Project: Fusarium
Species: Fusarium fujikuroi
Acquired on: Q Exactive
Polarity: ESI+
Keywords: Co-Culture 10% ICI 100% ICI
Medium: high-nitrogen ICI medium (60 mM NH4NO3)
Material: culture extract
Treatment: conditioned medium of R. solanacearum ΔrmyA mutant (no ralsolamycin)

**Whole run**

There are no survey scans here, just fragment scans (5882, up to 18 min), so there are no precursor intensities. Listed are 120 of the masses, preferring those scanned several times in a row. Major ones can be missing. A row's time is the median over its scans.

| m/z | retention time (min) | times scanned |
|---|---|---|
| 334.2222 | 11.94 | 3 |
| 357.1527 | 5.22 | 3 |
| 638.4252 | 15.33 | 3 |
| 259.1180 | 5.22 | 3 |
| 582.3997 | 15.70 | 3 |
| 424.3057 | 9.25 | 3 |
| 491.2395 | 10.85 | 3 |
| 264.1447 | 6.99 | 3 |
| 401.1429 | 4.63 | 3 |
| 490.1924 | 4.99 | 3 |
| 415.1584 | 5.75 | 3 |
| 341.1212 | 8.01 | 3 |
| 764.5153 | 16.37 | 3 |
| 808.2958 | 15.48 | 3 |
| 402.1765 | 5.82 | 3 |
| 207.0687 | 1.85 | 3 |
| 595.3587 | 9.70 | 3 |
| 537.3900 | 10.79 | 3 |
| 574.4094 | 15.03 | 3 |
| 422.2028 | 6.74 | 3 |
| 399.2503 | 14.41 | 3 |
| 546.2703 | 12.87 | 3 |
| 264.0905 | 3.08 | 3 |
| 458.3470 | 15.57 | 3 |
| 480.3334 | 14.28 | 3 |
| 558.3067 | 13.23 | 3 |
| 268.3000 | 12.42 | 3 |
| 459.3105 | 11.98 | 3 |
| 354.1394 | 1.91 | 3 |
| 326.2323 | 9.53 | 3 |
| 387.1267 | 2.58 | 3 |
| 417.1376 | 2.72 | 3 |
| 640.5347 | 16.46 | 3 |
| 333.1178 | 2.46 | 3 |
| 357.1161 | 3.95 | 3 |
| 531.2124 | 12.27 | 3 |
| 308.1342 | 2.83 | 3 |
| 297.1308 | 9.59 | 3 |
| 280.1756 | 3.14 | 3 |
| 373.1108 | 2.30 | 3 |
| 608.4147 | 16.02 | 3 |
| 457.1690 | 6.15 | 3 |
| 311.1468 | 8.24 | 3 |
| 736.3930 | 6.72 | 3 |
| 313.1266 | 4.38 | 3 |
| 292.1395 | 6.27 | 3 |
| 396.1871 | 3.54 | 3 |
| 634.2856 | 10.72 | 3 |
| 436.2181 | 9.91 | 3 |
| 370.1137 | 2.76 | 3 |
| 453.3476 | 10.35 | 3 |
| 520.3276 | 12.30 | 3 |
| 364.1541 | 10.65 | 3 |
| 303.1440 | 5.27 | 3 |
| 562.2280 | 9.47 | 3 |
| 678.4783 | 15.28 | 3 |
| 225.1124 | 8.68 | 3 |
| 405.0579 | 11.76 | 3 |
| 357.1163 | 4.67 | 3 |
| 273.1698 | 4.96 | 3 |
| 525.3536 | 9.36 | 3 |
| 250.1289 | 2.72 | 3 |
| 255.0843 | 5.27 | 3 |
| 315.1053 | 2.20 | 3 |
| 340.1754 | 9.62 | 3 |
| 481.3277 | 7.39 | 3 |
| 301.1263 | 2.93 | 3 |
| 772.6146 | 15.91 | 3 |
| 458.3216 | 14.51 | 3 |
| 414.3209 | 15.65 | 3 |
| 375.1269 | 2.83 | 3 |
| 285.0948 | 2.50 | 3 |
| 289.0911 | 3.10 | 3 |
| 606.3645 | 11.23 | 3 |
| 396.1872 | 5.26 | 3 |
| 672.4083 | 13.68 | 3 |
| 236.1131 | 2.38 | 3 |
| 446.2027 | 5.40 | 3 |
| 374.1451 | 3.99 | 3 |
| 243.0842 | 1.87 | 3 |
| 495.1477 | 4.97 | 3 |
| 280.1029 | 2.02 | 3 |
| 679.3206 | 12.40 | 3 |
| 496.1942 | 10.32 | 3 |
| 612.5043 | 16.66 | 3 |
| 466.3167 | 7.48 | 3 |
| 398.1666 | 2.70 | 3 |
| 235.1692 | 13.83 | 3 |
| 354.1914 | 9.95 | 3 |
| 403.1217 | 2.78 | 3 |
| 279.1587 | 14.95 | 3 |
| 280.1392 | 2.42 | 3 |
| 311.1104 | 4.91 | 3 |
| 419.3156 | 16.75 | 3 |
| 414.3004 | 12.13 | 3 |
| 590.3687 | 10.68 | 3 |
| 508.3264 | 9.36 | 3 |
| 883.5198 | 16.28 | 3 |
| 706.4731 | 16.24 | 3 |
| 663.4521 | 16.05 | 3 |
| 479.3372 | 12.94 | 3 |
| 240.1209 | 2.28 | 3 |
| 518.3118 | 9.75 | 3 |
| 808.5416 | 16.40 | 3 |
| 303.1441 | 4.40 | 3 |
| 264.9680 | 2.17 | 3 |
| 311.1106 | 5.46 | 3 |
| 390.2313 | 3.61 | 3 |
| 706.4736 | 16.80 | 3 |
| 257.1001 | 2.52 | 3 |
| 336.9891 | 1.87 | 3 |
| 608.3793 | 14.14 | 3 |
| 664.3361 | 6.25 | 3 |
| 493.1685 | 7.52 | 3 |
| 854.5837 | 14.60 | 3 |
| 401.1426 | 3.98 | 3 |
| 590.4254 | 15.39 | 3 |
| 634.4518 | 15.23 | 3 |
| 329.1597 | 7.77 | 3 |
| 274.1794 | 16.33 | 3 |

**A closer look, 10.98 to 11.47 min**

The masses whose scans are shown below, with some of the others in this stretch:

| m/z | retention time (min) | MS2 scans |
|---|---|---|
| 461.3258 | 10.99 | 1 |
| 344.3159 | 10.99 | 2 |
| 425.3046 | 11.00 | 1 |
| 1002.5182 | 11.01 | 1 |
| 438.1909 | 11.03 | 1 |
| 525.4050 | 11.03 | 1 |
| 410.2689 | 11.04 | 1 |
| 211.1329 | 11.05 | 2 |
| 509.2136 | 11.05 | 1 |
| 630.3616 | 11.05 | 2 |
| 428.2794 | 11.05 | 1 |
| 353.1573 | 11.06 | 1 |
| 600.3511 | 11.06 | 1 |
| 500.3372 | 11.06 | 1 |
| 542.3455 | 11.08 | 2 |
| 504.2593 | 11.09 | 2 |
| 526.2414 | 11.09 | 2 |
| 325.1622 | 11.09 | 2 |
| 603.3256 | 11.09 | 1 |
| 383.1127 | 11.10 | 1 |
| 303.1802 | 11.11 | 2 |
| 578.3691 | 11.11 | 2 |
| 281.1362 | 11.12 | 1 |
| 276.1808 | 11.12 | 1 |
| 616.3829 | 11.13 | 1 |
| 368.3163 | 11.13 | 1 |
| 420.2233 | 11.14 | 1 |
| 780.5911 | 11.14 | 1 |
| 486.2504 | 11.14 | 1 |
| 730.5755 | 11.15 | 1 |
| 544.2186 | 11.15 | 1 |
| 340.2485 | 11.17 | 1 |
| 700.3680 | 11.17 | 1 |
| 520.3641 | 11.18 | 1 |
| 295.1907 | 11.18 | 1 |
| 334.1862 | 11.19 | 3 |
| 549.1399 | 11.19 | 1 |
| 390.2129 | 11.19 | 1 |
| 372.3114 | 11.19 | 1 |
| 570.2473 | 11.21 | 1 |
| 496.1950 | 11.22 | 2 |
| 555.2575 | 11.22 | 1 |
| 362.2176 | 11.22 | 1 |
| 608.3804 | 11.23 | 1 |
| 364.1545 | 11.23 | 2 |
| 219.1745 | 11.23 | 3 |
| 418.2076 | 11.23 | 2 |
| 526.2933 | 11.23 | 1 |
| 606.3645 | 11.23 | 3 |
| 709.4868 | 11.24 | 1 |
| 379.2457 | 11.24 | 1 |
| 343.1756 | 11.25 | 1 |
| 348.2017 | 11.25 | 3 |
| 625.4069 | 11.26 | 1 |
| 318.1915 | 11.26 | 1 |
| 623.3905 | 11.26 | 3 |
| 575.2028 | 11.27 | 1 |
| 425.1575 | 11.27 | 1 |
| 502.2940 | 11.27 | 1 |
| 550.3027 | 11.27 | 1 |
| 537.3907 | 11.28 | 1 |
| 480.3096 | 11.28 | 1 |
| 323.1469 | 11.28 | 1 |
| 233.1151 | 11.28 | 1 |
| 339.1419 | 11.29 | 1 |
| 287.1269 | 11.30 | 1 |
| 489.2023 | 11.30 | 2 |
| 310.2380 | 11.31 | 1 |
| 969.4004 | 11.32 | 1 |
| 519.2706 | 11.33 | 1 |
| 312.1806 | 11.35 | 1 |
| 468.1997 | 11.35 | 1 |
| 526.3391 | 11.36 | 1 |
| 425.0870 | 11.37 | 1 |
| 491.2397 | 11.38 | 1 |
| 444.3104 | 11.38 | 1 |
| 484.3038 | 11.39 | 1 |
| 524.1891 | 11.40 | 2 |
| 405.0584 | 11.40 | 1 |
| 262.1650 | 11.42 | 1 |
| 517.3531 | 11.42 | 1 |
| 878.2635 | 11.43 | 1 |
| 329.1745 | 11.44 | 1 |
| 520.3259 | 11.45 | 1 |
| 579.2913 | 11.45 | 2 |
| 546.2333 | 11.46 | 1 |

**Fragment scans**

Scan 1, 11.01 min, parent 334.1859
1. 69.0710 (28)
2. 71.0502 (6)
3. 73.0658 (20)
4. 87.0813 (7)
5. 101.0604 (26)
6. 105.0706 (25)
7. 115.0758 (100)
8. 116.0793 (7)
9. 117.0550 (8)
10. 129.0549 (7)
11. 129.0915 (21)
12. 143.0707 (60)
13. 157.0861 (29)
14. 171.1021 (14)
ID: Likely formula C15H24O7 ([M+NH4]+, ion C15H28NO7+).
Peaks: 171.1021 = C9H15O3+ (C6H13NO4 lost); 157.0861 = C8H13O3+ (C7H15NO4 lost); 129.0915 = C7H13O2+; 129.0549 = C6H9O3+; 117.0550 = C5H9O3+; 115.0758 = C6H11O2+; 105.0706 = C8H9+; 101.0604 = C5H9O2+; 87.0813 = C5H11O+; 73.0658 = C4H9O+; 71.0502 = C4H7O+; 69.0710 = C5H9+

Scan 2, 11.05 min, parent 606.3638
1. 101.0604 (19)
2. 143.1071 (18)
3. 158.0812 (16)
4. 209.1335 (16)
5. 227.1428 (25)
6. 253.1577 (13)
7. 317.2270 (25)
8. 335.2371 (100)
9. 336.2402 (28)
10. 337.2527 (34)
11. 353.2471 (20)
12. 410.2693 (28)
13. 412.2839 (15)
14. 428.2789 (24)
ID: Likely formula C33H51NO9 ([M+H]+, ion C33H52NO9+). Class: Steroids and steroid derivatives.
Peaks: 410.2693 = C26H36NO3+ (C7H16O6 lost); 353.2471 = C24H33O2+; 337.2527 = C24H33O+; 335.2371 = C24H31O+; 317.2270 = C24H29+; 227.1428 = C16H19O+; 209.1335 = C16H17+; 158.0812 = C7H12NO3+; 143.1071 = C8H15O2+; 101.0604 = C5H9O2+

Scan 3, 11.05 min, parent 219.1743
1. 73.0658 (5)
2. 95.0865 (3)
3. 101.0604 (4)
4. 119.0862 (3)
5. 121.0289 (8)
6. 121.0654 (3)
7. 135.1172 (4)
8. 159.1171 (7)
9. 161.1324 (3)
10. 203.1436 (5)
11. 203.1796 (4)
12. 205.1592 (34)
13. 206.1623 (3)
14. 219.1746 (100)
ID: The ion is C15H23O+.
Possible structures for C15H24O2 [M+H-H2O]+ (probability): 2,6-di-tert-butyl-4-methoxyphenol, COc1cc(C(C)(C)C)c(O)c(C(C)(C)C)c1 0.12; 3,5-Di-tert-butyl-4-hydroxybenzyl alcohol, CC(C)(C)c1cc(CO)cc(C(C)(C)C)c1O 0.10; none of these 0.78
Peaks: 219.1746 = precursor; 205.1592 = C14H21O+ (CH2 lost); 203.1436 = C14H19O+ (CH4 lost); 161.1324 = C12H17+ (C3H6O lost); 159.1171 = C12H15+ (C3H8O lost); 135.1172 = C10H15+ (C5H8O lost); 121.0654 = C8H9O+ (C7H14 lost); 119.0862 = C9H11+ (C6H12O lost); 95.0865 = C7H11+ (C8H12O lost); 73.0658 = C4H9O+ (C11H14 lost)

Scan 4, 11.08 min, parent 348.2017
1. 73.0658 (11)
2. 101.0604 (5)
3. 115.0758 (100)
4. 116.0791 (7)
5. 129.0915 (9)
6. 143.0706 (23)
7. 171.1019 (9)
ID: Likely formula C16H26O7 ([M+NH4]+, ion C16H30NO7+).
Peaks: 171.1019 = C9H15O3+ (C7H15NO4 lost); 129.0915 = C7H13O2+; 115.0758 = C6H11O2+; 101.0604 = C5H9O2+; 73.0658 = C4H9O+

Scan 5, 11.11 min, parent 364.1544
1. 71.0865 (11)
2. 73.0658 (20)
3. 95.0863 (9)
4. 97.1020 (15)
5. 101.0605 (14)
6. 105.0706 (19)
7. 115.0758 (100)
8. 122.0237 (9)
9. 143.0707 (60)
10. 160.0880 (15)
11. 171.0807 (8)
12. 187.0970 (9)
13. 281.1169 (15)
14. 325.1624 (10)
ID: Ion formula probably C22H22NO4+. This scan alone may not settle the call.
Peaks: 281.1169 = C18H17O3+ (C4H5NO lost); 187.0970 = C9H15O4+ (C13H7N lost); 171.0807 = C12H11O+ (C10H11NO3 lost); 160.0880 = C11H12O+•; 122.0237 = C6H4NO2+; 115.0758 = C6H11O2+; 105.0706 = C8H9+; 101.0605 = C5H9O2+; 97.1020 = C7H13+; 95.0863 = C7H11+; 73.0658 = C4H9O+; 71.0865 = C5H11+

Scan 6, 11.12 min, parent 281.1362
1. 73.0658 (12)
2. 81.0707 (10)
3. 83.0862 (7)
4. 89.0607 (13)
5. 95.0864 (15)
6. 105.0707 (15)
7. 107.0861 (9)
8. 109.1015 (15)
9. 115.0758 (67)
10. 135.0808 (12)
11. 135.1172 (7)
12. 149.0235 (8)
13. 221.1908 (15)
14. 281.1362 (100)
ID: Likely formula C13H22O5 ([M+Na]+, ion C13H22NaO5+). This ion alone may not settle the call.
Peaks: 281.1362 = precursor; 135.1172 = C10H15+ (C3H7NaO5 lost); 135.0808 = C9H11O+; 115.0758 = C6H11O2+ (C7H11NaO3 lost); 109.1015 = C8H13+ (C5H9NaO5 lost); 107.0861 = C8H11+ (C5H11NaO5 lost); 105.0707 = C8H9+; 95.0864 = C7H11+ (C6H11NaO5 lost); 89.0607 = C4H9O2+ (C9H13NaO3 lost); 83.0862 = C6H11+ (C7H11NaO5 lost); 81.0707 = C6H9+; 73.0658 = C4H9O+

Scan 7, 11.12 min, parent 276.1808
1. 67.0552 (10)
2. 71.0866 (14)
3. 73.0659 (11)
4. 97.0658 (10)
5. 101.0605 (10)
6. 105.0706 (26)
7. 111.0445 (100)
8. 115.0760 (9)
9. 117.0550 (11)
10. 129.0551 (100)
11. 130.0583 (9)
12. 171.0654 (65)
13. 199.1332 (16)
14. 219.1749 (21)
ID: Comes out with scan 6, and the two masses fit one molecule, C13H22O5, as [M+Na]+ there and [M+NH4]+ here. So this ion is probably C13H26NO5+.
Peaks: 199.1332 = C11H19O3+ (C2H7NO2 lost); 129.0551 = C6H9O3+ (C7H17NO2 lost); 117.0550 = C5H9O3+ (C8H17NO2 lost); 115.0760 = C6H11O2+ (C7H15NO3 lost); 111.0445 = C6H7O2+; 105.0706 = C8H9+; 101.0605 = C5H9O2+ (C8H17NO3 lost); 97.0658 = C6H9O+ (C7H17NO4 lost); 73.0659 = C4H9O+; 71.0866 = C5H11+; 67.0552 = C5H7+

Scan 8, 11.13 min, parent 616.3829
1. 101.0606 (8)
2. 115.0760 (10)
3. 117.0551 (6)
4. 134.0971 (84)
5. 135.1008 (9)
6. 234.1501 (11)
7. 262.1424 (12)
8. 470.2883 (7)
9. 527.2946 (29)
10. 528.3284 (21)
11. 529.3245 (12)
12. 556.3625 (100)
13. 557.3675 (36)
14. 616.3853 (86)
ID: Neutral losses: C2H4O2 to 556.3625. By mass alone: 134.0971 C9H12N+, 117.0551 C5H9O3+, 101.0606 C5H9O2+.

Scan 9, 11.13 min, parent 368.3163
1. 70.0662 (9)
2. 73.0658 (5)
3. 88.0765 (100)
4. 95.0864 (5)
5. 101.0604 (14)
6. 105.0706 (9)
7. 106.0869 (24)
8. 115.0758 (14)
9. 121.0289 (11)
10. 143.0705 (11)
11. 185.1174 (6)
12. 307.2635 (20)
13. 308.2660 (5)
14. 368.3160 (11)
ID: Probably FA 18:2 amide of diethanolamine, C22H41NO3, as [M+H]+.
Peaks: 368.3160 = precursor; 307.2635 = C20H35O2+ (C2H7NO lost); 185.1174 = C10H17O3+ (C12H25N lost); 121.0289 = C7H5O2+; 115.0758 = C6H11O2+; 106.0869 = C4H12NO2+; 105.0706 = C8H9+; 101.0604 = C5H9O2+; 95.0864 = C7H11+; 88.0765 = C4H10NO+; 73.0658 = C4H9O+; 70.0662 = C4H8N+

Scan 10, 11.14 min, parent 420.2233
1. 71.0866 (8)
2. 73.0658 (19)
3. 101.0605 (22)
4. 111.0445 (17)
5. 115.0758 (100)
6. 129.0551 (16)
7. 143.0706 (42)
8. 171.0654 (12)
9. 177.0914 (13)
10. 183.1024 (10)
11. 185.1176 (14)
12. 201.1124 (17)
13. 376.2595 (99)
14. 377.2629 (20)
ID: Likely formula C19H30O9 ([M+NH4]+, ion C19H34NO9+).
Peaks: 201.1124 = C10H17O4+; 185.1176 = C10H17O3+; 183.1024 = C10H15O3+; 177.0914 = C11H13O2+; 171.0654 = C8H11O4+; 129.0551 = C6H9O3+; 115.0758 = C6H11O2+; 111.0445 = C6H7O2+; 101.0605 = C5H9O2+; 73.0658 = C4H9O+; 71.0866 = C5H11+

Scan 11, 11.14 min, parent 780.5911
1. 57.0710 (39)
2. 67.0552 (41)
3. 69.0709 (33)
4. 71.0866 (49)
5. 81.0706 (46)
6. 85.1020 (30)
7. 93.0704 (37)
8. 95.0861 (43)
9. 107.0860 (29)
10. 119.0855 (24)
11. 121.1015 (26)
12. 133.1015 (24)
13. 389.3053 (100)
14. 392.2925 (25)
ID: The ion is C45H83NO7P+. Class: Glycerophospholipids.
Peaks: 392.2925 = C20H43NO4P+; 389.3053 = C25H41O3+; 133.1015 = C10H13+; 121.1015 = C9H13+; 119.0855 = C9H11+; 107.0860 = C8H11+; 95.0861 = C7H11+; 93.0704 = C7H9+; 85.1020 = C6H13+; 81.0706 = C6H9+; 71.0866 = C5H11+; 69.0709 = C5H9+; 67.0552 = C5H7+; 57.0710 = C4H9+

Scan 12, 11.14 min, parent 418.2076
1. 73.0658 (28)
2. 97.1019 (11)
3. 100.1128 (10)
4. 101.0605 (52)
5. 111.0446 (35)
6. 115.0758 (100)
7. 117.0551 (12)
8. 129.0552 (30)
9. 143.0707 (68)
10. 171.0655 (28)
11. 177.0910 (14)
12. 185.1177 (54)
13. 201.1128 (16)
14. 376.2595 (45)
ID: Ranked ion formulas (unconfirmed): C19H32NO9+ 0.48. By mass alone: 117.0551 C5H9O3+, 101.0605 C5H9O2+, 100.1128 C6H14N+, 97.1019 C7H13+, 73.0658 C4H9O+.

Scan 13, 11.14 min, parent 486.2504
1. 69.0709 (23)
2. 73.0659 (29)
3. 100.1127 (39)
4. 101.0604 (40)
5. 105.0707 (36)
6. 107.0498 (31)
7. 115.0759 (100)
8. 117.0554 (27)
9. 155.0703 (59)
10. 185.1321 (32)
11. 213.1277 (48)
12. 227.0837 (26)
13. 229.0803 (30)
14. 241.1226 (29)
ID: Ranked ion formulas (unconfirmed): C24H40NO7S+ 0.14. By mass alone: 117.0554 C5H9O3+, 105.0707 C8H9+, 101.0604 C5H9O2+, 100.1127 C6H14N+, 73.0659 C4H9O+, 69.0709 C5H9+.

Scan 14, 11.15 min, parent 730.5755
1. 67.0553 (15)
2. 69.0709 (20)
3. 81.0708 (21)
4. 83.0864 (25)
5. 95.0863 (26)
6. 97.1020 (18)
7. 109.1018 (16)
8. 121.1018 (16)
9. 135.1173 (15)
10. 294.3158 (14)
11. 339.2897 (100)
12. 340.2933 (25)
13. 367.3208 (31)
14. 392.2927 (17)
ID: The ion is C41H81NO7P+. Class: Glycerophospholipids.
Peaks: 392.2927 = C20H43NO4P+; 367.3208 = C23H43O3+; 339.2897 = C21H39O3+; 294.3158 = C20H40N+; 135.1173 = C10H15+; 121.1018 = C9H13+; 109.1018 = C8H13+; 97.1020 = C7H13+; 95.0863 = C7H11+; 83.0864 = C6H11+; 81.0708 = C6H9+; 69.0709 = C5H9+; 67.0553 = C5H7+

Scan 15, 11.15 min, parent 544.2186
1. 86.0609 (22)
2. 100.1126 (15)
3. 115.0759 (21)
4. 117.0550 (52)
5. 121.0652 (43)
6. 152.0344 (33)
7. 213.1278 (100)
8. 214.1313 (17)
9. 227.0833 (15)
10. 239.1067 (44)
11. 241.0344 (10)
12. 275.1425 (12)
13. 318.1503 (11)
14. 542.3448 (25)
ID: By mass alone: 117.0550 C5H9O3+, 100.1126 C6H14N+, 86.0609 C4H8NO+.

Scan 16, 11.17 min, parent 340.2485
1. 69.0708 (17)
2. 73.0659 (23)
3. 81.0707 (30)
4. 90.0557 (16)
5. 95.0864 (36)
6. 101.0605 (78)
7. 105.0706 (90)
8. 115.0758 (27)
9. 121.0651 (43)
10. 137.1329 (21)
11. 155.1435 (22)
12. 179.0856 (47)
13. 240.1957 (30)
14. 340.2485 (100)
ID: Ion formula probably C19H34NO4+.
Peaks: 340.2485 = precursor; 240.1957 = C14H26NO2+ (C5H8O2 lost); 179.0856 = C14H11+; 155.1435 = C10H19O+ (C9H15NO3 lost); 137.1329 = C10H17+; 121.0651 = C8H9O+; 115.0758 = C6H11O2+; 105.0706 = C8H9+; 101.0605 = C5H9O2+; 95.0864 = C7H11+; 90.0557 = C3H8NO2+; 81.0707 = C6H9+; 73.0659 = C4H9O+; 69.0708 = C5H9+

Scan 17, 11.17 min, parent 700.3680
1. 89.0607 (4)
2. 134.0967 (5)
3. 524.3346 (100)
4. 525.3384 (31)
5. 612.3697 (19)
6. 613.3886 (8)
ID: Ranked ion formulas (unconfirmed): C42H49F3N3O3+ 0.84. Top candidate: [M+H]+ of C42H48F3N3O3.

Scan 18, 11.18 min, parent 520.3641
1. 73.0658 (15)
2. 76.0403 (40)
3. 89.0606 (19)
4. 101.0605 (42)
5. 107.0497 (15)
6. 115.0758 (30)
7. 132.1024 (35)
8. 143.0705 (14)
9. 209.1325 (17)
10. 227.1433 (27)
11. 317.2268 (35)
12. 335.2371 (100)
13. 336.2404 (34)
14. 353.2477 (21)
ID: By mass alone: 101.0605 C5H9O2+, 89.0606 C4H9O2+, 76.0403 C2H6NO2+, 73.0658 C4H9O+. Often a marker: 89.0606 (polyethylene glycol unit); isomers are possible.

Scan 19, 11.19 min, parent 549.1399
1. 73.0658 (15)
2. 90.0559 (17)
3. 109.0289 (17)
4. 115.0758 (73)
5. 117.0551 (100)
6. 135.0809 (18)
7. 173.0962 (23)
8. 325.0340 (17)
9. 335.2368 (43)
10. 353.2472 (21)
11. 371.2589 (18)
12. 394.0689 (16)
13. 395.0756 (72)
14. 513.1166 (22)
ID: By mass alone: 117.0551 C5H9O3+, 90.0559 C3H8NO2+, 73.0658 C4H9O+.

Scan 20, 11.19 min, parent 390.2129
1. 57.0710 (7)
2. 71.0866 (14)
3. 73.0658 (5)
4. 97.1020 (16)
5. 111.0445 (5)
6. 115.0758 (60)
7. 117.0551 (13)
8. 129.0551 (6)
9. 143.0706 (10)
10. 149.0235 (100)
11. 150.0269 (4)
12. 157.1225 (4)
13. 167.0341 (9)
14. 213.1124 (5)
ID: By mass alone: 117.0551 C5H9O3+, 97.1020 C7H13+, 71.0866 C5H11+, 57.0710 C4H9+.

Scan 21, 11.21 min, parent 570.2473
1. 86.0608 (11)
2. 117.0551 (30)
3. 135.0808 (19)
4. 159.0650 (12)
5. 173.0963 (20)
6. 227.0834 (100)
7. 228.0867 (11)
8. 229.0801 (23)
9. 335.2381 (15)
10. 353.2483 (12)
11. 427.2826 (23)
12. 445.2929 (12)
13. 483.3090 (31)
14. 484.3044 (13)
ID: By mass alone: 117.0551 C5H9O3+, 86.0608 C4H8NO+.

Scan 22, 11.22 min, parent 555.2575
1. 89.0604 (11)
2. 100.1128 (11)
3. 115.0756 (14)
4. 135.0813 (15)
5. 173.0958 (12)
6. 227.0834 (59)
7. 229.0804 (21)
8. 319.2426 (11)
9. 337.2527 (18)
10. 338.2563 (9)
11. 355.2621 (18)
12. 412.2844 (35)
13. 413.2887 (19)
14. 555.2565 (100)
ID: Likely formula C29H40O9 ([M+Na]+, ion C29H40NaO9+). This scan alone may not settle the call.
Peaks: 555.2565 = precursor; 355.2621 = C22H36NaO2+ (C7H4O7 lost); 173.0958 = C12H13O+; 135.0813 = C9H11O+; 115.0756 = C6H11O2+; 89.0604 = C4H9O2+

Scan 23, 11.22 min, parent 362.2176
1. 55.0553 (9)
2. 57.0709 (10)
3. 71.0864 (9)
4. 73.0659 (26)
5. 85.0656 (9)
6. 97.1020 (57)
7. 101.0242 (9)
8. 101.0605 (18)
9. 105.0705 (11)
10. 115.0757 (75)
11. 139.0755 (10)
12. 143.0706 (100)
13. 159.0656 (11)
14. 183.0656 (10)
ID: Likely formula C17H28O7 ([M+NH4]+, ion C17H32NO7+).
Peaks: 183.0656 = C9H11O4+; 159.0656 = C7H11O4+; 139.0755 = C8H11O2+; 115.0757 = C6H11O2+; 105.0705 = C8H9+; 101.0605 = C5H9O2+; 101.0242 = C4H5O3+; 97.1020 = C7H13+; 85.0656 = C5H9O+; 73.0659 = C4H9O+; 71.0864 = C5H11+; 57.0709 = C4H9+; 55.0553 = C4H7+

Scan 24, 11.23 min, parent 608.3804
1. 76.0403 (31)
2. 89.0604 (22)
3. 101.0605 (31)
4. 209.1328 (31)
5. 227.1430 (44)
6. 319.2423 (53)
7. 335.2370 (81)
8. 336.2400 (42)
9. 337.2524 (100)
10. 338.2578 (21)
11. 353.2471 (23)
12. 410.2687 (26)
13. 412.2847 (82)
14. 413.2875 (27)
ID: Ion formula probably C33H54NO9+. This scan alone may not settle the call.
Peaks: 412.2847 = C26H38NO3+ (C7H16O6 lost); 410.2687 = C23H38O6+•; 353.2471 = C24H33O2+; 337.2524 = C24H33O+; 336.2400 = C16H34NO6+; 319.2423 = C24H31+; 227.1430 = C16H19O+; 209.1328 = C16H17+; 101.0605 = C5H9O2+; 76.0403 = C2H6NO2+

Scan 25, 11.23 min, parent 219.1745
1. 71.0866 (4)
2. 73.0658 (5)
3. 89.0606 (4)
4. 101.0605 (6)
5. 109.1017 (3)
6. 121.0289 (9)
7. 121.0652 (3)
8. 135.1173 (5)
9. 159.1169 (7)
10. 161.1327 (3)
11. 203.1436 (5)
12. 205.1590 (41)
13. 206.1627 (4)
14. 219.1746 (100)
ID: The ion is C15H23O+.
Possible structures for C15H24O2 [M+H-H2O]+ (probability): 2,6-di-tert-butyl-4-methoxyphenol, COc1cc(C(C)(C)C)c(O)c(C(C)(C)C)c1 0.12; 3,5-Di-tert-butyl-4-hydroxybenzyl alcohol, CC(C)(C)c1cc(CO)cc(C(C)(C)C)c1O 0.10; none of these 0.78
Peaks: 219.1746 = precursor; 205.1590 = C14H21O+ (CH2 lost); 203.1436 = C14H19O+ (CH4 lost); 161.1327 = C12H17+ (C3H6O lost); 159.1169 = C12H15+ (C3H8O lost); 135.1173 = C10H15+ (C5H8O lost); 121.0652 = C8H9O+ (C7H14 lost); 109.1017 = C8H13+ (C7H10O lost); 73.0658 = C4H9O+ (C11H14 lost); 71.0866 = C5H11+ (C10H12O lost)

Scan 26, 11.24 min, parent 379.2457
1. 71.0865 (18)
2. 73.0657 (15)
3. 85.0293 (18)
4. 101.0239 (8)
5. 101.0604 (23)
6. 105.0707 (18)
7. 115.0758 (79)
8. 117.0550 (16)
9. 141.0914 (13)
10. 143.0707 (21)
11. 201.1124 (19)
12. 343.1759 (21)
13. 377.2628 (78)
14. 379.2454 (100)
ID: By mass alone: 117.0550 C5H9O3+, 105.0707 C8H9+, 101.0604 C5H9O2+, 101.0239 C4H5O3+, 85.0293 C4H5O2+, 73.0657 C4H9O+, 71.0865 C5H11+.

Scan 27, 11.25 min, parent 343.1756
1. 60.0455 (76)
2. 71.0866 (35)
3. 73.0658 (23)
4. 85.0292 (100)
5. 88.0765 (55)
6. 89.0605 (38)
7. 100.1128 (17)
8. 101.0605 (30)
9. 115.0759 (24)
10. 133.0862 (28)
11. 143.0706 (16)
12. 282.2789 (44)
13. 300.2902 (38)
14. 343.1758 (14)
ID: By mass alone: 101.0605 C5H9O2+, 100.1128 C6H14N+, 89.0605 C4H9O2+, 88.0765 C4H10NO+, 85.0292 C4H5O2+, 73.0658 C4H9O+, 71.0866 C5H11+, 60.0455 C2H6NO+. Often a marker: 89.0605 (polyethylene glycol unit); isomers are possible.

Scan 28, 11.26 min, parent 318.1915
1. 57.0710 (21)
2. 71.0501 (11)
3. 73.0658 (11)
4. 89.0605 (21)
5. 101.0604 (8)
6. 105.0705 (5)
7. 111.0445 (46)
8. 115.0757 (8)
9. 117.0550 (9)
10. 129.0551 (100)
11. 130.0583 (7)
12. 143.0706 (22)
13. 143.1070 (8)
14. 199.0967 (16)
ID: Likely formula C15H24O6 ([M+NH4]+, ion C15H28NO6+).
Peaks: 199.0967 = C10H15O4+ (C5H13NO2 lost); 143.1070 = C8H15O2+ (C7H13NO4 lost); 129.0551 = C6H9O3+ (C9H19NO3 lost); 117.0550 = C5H9O3+; 115.0757 = C6H11O2+; 111.0445 = C6H7O2+; 105.0705 = C8H9+; 101.0604 = C5H9O2+; 89.0605 = C4H9O2+; 73.0658 = C4H9O+; 71.0501 = C4H7O+; 57.0710 = C4H9+

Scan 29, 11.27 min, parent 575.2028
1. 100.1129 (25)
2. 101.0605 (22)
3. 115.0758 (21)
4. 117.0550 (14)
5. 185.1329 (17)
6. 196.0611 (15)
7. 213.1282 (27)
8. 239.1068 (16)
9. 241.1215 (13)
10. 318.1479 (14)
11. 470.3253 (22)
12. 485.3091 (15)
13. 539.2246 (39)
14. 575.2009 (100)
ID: By mass alone: 117.0550 C5H9O3+, 101.0605 C5H9O2+, 100.1129 C6H14N+.

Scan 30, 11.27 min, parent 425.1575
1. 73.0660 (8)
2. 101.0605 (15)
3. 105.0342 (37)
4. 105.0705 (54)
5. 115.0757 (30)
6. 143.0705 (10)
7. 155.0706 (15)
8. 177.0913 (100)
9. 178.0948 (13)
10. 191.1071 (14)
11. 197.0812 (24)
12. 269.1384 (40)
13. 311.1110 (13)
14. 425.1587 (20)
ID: Ion formula probably C22H26NaO7+. This ion alone may not settle the call.
Peaks: 425.1587 = precursor; 311.1110 = C13H20NaO7+ (C9H6 lost); 197.0812 = C10H13O4+; 191.1071 = C12H15O2+; 177.0913 = C11H13O2+; 155.0706 = C8H11O3+; 115.0757 = C6H11O2+; 105.0705 = C8H9+; 105.0342 = C7H5O+; 101.0605 = C5H9O2+; 73.0660 = C4H9O+

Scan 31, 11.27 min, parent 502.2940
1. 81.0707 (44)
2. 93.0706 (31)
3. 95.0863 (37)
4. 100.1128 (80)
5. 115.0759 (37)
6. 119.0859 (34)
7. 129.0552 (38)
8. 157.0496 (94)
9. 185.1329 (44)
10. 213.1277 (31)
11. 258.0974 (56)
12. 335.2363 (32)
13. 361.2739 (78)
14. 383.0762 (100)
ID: Ion formula probably C23H46NNaO7P+. This ion alone may not settle the call.
Peaks: 361.2739 = C21H38NaO3+ (C2H8NO4P lost); 213.1277 = C15H17O+; 185.1329 = C14H17+; 157.0496 = C7H9O4+; 129.0552 = C6H9O3+; 119.0859 = C9H11+; 115.0759 = C6H11O2+; 100.1128 = C6H14N+; 95.0863 = C7H11+; 93.0706 = C7H9+; 81.0707 = C6H9+

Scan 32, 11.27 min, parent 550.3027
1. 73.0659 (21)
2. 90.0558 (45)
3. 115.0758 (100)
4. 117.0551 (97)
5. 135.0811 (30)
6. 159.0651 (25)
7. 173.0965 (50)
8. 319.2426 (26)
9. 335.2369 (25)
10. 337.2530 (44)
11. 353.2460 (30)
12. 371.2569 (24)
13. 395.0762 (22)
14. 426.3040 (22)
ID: Appears at about the same time as scan 22, and the two masses fit one molecule, C29H40O9, as [M+Na]+ there and [M+NH4]+ here. So this ion is probably C29H44NO9+.
Peaks: 426.3040 = C27H40NO3+ (C2H4O6 lost); 337.2530 = C24H33O+; 335.2369 = C24H31O+; 319.2426 = C24H31+; 173.0965 = C12H13O+; 159.0651 = C7H11O4+; 135.0811 = C9H11O+; 117.0551 = C5H9O3+; 115.0758 = C6H11O2+; 73.0659 = C4H9O+

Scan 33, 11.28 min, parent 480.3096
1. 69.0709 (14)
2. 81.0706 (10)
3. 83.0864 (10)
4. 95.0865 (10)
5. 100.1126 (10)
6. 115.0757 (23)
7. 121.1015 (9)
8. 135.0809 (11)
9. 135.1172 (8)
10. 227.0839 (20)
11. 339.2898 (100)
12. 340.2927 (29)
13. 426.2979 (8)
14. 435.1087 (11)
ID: LPE 18:1, C23H46NO7P, [M+H]+; lysophosphatidylethanolamine by its class-specific fragments.
Peaks: 426.2979 = C20H45NO6P+ (C3H2O lost); 339.2898 = C21H39O3+ (C2H8NO4P lost); 227.0839 = C11H16O3P+; 135.1172 = C10H15+; 135.0809 = C9H11O+; 121.1015 = C9H13+; 115.0757 = C6H11O2+; 100.1126 = C6H14N+; 95.0865 = C7H11+; 83.0864 = C6H11+; 81.0706 = C6H9+; 69.0709 = C5H9+

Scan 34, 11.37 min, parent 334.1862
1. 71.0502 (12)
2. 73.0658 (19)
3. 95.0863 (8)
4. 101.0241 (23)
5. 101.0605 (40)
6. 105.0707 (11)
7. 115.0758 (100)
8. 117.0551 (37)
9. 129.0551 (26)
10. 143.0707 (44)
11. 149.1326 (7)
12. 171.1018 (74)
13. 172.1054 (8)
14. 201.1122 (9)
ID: Likely formula C15H24O7 ([M+NH4]+, ion C15H28NO7+).
Peaks: 201.1122 = C10H17O4+ (C5H11NO3 lost); 171.1018 = C9H15O3+ (C6H13NO4 lost); 149.1326 = C11H17+ (C4H11NO7 lost); 129.0551 = C6H9O3+; 117.0551 = C5H9O3+; 115.0758 = C6H11O2+; 105.0707 = C8H9+; 101.0605 = C5H9O2+; 101.0241 = C4H5O3+; 95.0863 = C7H11+; 73.0658 = C4H9O+; 71.0502 = C4H7O+

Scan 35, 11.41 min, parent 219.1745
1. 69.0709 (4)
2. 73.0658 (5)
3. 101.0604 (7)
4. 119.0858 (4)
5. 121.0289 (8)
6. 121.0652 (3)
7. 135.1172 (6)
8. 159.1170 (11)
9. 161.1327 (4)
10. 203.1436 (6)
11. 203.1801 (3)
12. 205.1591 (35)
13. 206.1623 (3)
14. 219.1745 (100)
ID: The ion is C15H23O+.
Possible structures for C15H24O2 [M+H-H2O]+ (probability): 2,6-di-tert-butyl-4-methoxyphenol, COc1cc(C(C)(C)C)c(O)c(C(C)(C)C)c1 0.12; 3,5-Di-tert-butyl-4-hydroxybenzyl alcohol, CC(C)(C)c1cc(CO)cc(C(C)(C)C)c1O 0.10; none of these 0.78
Peaks: 219.1745 = precursor; 205.1591 = C14H21O+ (CH2 lost); 203.1436 = C14H19O+ (CH4 lost); 161.1327 = C12H17+ (C3H6O lost); 159.1170 = C12H15+ (C3H8O lost); 135.1172 = C10H15+ (C5H8O lost); 121.0652 = C8H9O+ (C7H14 lost); 119.0858 = C9H11+ (C6H12O lost); 73.0658 = C4H9O+ (C11H14 lost); 69.0709 = C5H9+ (C10H14O lost)

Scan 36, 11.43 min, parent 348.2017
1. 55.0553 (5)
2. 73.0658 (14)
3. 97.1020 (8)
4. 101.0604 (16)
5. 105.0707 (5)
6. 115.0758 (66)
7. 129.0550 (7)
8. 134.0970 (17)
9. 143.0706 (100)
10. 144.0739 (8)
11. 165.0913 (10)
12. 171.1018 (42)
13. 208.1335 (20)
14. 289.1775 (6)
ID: Likely formula C16H26O7 ([M+NH4]+, ion C16H30NO7+).
Peaks: 171.1018 = C9H15O3+ (C7H15NO4 lost); 165.0913 = C10H13O2+; 129.0550 = C6H9O3+; 115.0758 = C6H11O2+; 105.0707 = C8H9+; 101.0604 = C5H9O2+; 97.1020 = C7H13+; 73.0658 = C4H9O+; 55.0553 = C4H7+

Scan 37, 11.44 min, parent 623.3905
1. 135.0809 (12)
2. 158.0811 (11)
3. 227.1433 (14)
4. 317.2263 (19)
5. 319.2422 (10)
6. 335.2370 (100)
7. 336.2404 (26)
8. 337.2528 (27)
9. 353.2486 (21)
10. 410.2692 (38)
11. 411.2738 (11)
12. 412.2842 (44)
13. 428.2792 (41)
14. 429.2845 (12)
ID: This mass peaks at the same time as that of scan 2, and together they fit one molecule, C33H51NO9, as [M+H]+ there and [M+NH4]+ here. That would make the ion C33H55N2O9+.
Peaks: 428.2792 = C26H38NO4+ (C7H17NO5 lost); 412.2842 = C26H38NO3+; 410.2692 = C23H38O6+•; 353.2486 = C24H33O2+; 337.2528 = C24H33O+; 335.2370 = C24H31O+; 319.2422 = C24H31+; 317.2263 = C24H29+; 227.1433 = C16H19O+; 158.0811 = C7H12NO3+; 135.0809 = C9H11O+

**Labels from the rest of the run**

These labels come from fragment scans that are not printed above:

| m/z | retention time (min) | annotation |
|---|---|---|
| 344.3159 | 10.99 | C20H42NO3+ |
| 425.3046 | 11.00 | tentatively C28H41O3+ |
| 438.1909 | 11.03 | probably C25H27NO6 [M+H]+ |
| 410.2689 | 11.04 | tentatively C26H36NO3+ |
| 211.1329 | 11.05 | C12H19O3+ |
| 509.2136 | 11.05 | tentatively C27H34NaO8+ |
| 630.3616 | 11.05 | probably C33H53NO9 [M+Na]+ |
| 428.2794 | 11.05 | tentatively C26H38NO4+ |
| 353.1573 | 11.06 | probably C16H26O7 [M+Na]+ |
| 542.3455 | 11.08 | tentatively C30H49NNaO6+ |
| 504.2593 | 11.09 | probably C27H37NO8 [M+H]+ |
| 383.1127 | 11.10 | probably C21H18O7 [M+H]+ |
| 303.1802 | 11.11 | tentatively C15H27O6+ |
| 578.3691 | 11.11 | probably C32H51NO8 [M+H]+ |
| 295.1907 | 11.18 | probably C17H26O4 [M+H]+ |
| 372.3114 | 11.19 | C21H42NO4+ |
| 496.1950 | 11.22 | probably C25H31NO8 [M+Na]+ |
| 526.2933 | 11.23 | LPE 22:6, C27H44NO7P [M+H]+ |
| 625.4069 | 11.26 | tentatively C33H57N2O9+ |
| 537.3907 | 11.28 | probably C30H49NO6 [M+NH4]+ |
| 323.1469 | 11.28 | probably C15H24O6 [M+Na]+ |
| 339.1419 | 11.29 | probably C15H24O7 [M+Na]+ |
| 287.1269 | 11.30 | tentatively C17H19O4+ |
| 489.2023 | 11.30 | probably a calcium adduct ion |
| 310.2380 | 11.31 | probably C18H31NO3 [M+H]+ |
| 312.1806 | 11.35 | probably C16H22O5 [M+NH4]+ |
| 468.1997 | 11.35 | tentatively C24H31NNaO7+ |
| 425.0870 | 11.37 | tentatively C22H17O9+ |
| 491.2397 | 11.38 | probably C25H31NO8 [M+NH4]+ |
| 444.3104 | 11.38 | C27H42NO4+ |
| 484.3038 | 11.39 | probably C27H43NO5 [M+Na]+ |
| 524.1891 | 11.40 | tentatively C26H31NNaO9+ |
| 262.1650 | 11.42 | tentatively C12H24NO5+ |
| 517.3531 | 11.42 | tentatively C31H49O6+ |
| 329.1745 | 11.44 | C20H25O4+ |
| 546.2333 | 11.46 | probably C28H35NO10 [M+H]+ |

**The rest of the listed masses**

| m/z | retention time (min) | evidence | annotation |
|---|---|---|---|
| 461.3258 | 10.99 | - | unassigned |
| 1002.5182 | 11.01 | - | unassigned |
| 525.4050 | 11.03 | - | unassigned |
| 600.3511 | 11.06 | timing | probably [M+Na]+ of the molecule that gives 578.3691 (C32H51NO8) |
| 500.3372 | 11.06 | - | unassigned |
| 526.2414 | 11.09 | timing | probably [M+Na]+ of the molecule that gives 504.2593 (C27H37NO8) |
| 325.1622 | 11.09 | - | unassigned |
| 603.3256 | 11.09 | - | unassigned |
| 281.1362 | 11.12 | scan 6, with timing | probably [M+Na]+ of the molecule that gives 276.1808 (C13H22O5) |
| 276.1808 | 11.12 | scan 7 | probably C13H22O5 [M+NH4]+ |
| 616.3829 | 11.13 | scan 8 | unassigned |
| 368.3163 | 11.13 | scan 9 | likely FA 18:2 amide of diethanolamine, C22H41NO3 [M+H]+, usually a lab contaminant |
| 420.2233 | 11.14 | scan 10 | probably C19H30O9 [M+NH4]+ |
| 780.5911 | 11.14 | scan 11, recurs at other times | C45H83NO7P+ (perhaps background, or a peak's tail) |
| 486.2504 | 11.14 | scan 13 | unassigned |
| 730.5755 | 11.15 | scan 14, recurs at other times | C41H81NO7P+ (perhaps background, or a peak's tail) |
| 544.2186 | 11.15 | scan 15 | unassigned |
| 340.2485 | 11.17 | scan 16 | tentatively C19H34NO4+ |
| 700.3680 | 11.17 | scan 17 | unassigned |
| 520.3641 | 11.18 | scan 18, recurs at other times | unassigned (perhaps background, or a peak's tail) |
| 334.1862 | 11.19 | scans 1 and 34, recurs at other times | probably C15H24O7 [M+NH4]+ (perhaps background, or a peak's tail) |
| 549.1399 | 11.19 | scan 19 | unassigned |
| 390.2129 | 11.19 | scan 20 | unassigned |
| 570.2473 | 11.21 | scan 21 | unassigned |
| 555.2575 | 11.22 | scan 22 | probably C29H40O9 [M+Na]+ |
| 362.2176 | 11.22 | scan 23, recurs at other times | probably C17H28O7 [M+NH4]+ (perhaps background, or a peak's tail) |
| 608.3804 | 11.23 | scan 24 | tentatively C33H54NO9+ |
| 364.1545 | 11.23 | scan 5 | tentatively C22H22NO4+ |
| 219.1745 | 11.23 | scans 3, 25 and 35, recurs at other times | C15H23O+ (perhaps background, or a peak's tail) |
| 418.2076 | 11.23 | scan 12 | unassigned |
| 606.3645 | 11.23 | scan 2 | probably C33H51NO9 [M+H]+ |
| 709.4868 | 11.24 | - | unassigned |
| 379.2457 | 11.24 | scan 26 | unassigned |
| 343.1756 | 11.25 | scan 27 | unassigned |
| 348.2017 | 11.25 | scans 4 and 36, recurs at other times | probably C16H26O7 [M+NH4]+ (perhaps background, or a peak's tail) |
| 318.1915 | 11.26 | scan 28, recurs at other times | probably C15H24O6 [M+NH4]+ (perhaps background, or a peak's tail) |
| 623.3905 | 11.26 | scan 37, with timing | probably [M+NH4]+ of the molecule that gives 606.3645 (C33H51NO9) |
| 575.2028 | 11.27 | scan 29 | unassigned |
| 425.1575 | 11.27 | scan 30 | tentatively C22H26NaO7+ |
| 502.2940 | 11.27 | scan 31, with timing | probably [M+Na]+ of the molecule that gives 480.3096 (LPE 18:1) |
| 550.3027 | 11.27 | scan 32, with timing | probably [M+NH4]+ of the molecule that gives 555.2575 (C29H40O9) |
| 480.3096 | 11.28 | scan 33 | LPE 18:1, C23H46NO7P [M+H]+ |
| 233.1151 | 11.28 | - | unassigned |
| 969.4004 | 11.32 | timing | probably [2M+Na]+ of the molecule that gives 491.2397 (C25H31NO8) |
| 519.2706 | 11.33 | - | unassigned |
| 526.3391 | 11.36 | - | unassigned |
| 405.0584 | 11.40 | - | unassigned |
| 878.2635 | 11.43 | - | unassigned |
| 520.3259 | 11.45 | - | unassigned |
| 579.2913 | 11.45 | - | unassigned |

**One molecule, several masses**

- At 11.09 min, 2 masses probably come from one molecule, C27H37NO8: 504.2593 [M+H]+ and 526.2414 [M+Na]+.
- At 11.11 min, 2 masses probably come from one molecule, C32H51NO8: 578.3691 [M+H]+ and 600.3511 [M+Na]+.
- At 11.12 min, 2 masses probably come from one molecule, C13H22O5: 276.1808 [M+NH4]+ and 281.1362 [M+Na]+.
- At 11.22 min, 2 masses probably come from one molecule, C29H40O9: 555.2575 [M+Na]+ and 550.3027 [M+NH4]+.
- At 11.23 min, 2 masses probably come from one molecule, C33H51NO9: 606.3645 [M+H]+ and 623.3905 [M+NH4]+.
- At 11.28 min, 2 masses probably come from one molecule, LPE 18:1 (C23H46NO7P): 480.3096 [M+H]+ and 502.2940 [M+Na]+.
- At 11.38 min, 2 masses probably come from one molecule, C25H31NO8: 491.2397 [M+NH4]+ and 969.4004 [2M+Na]+.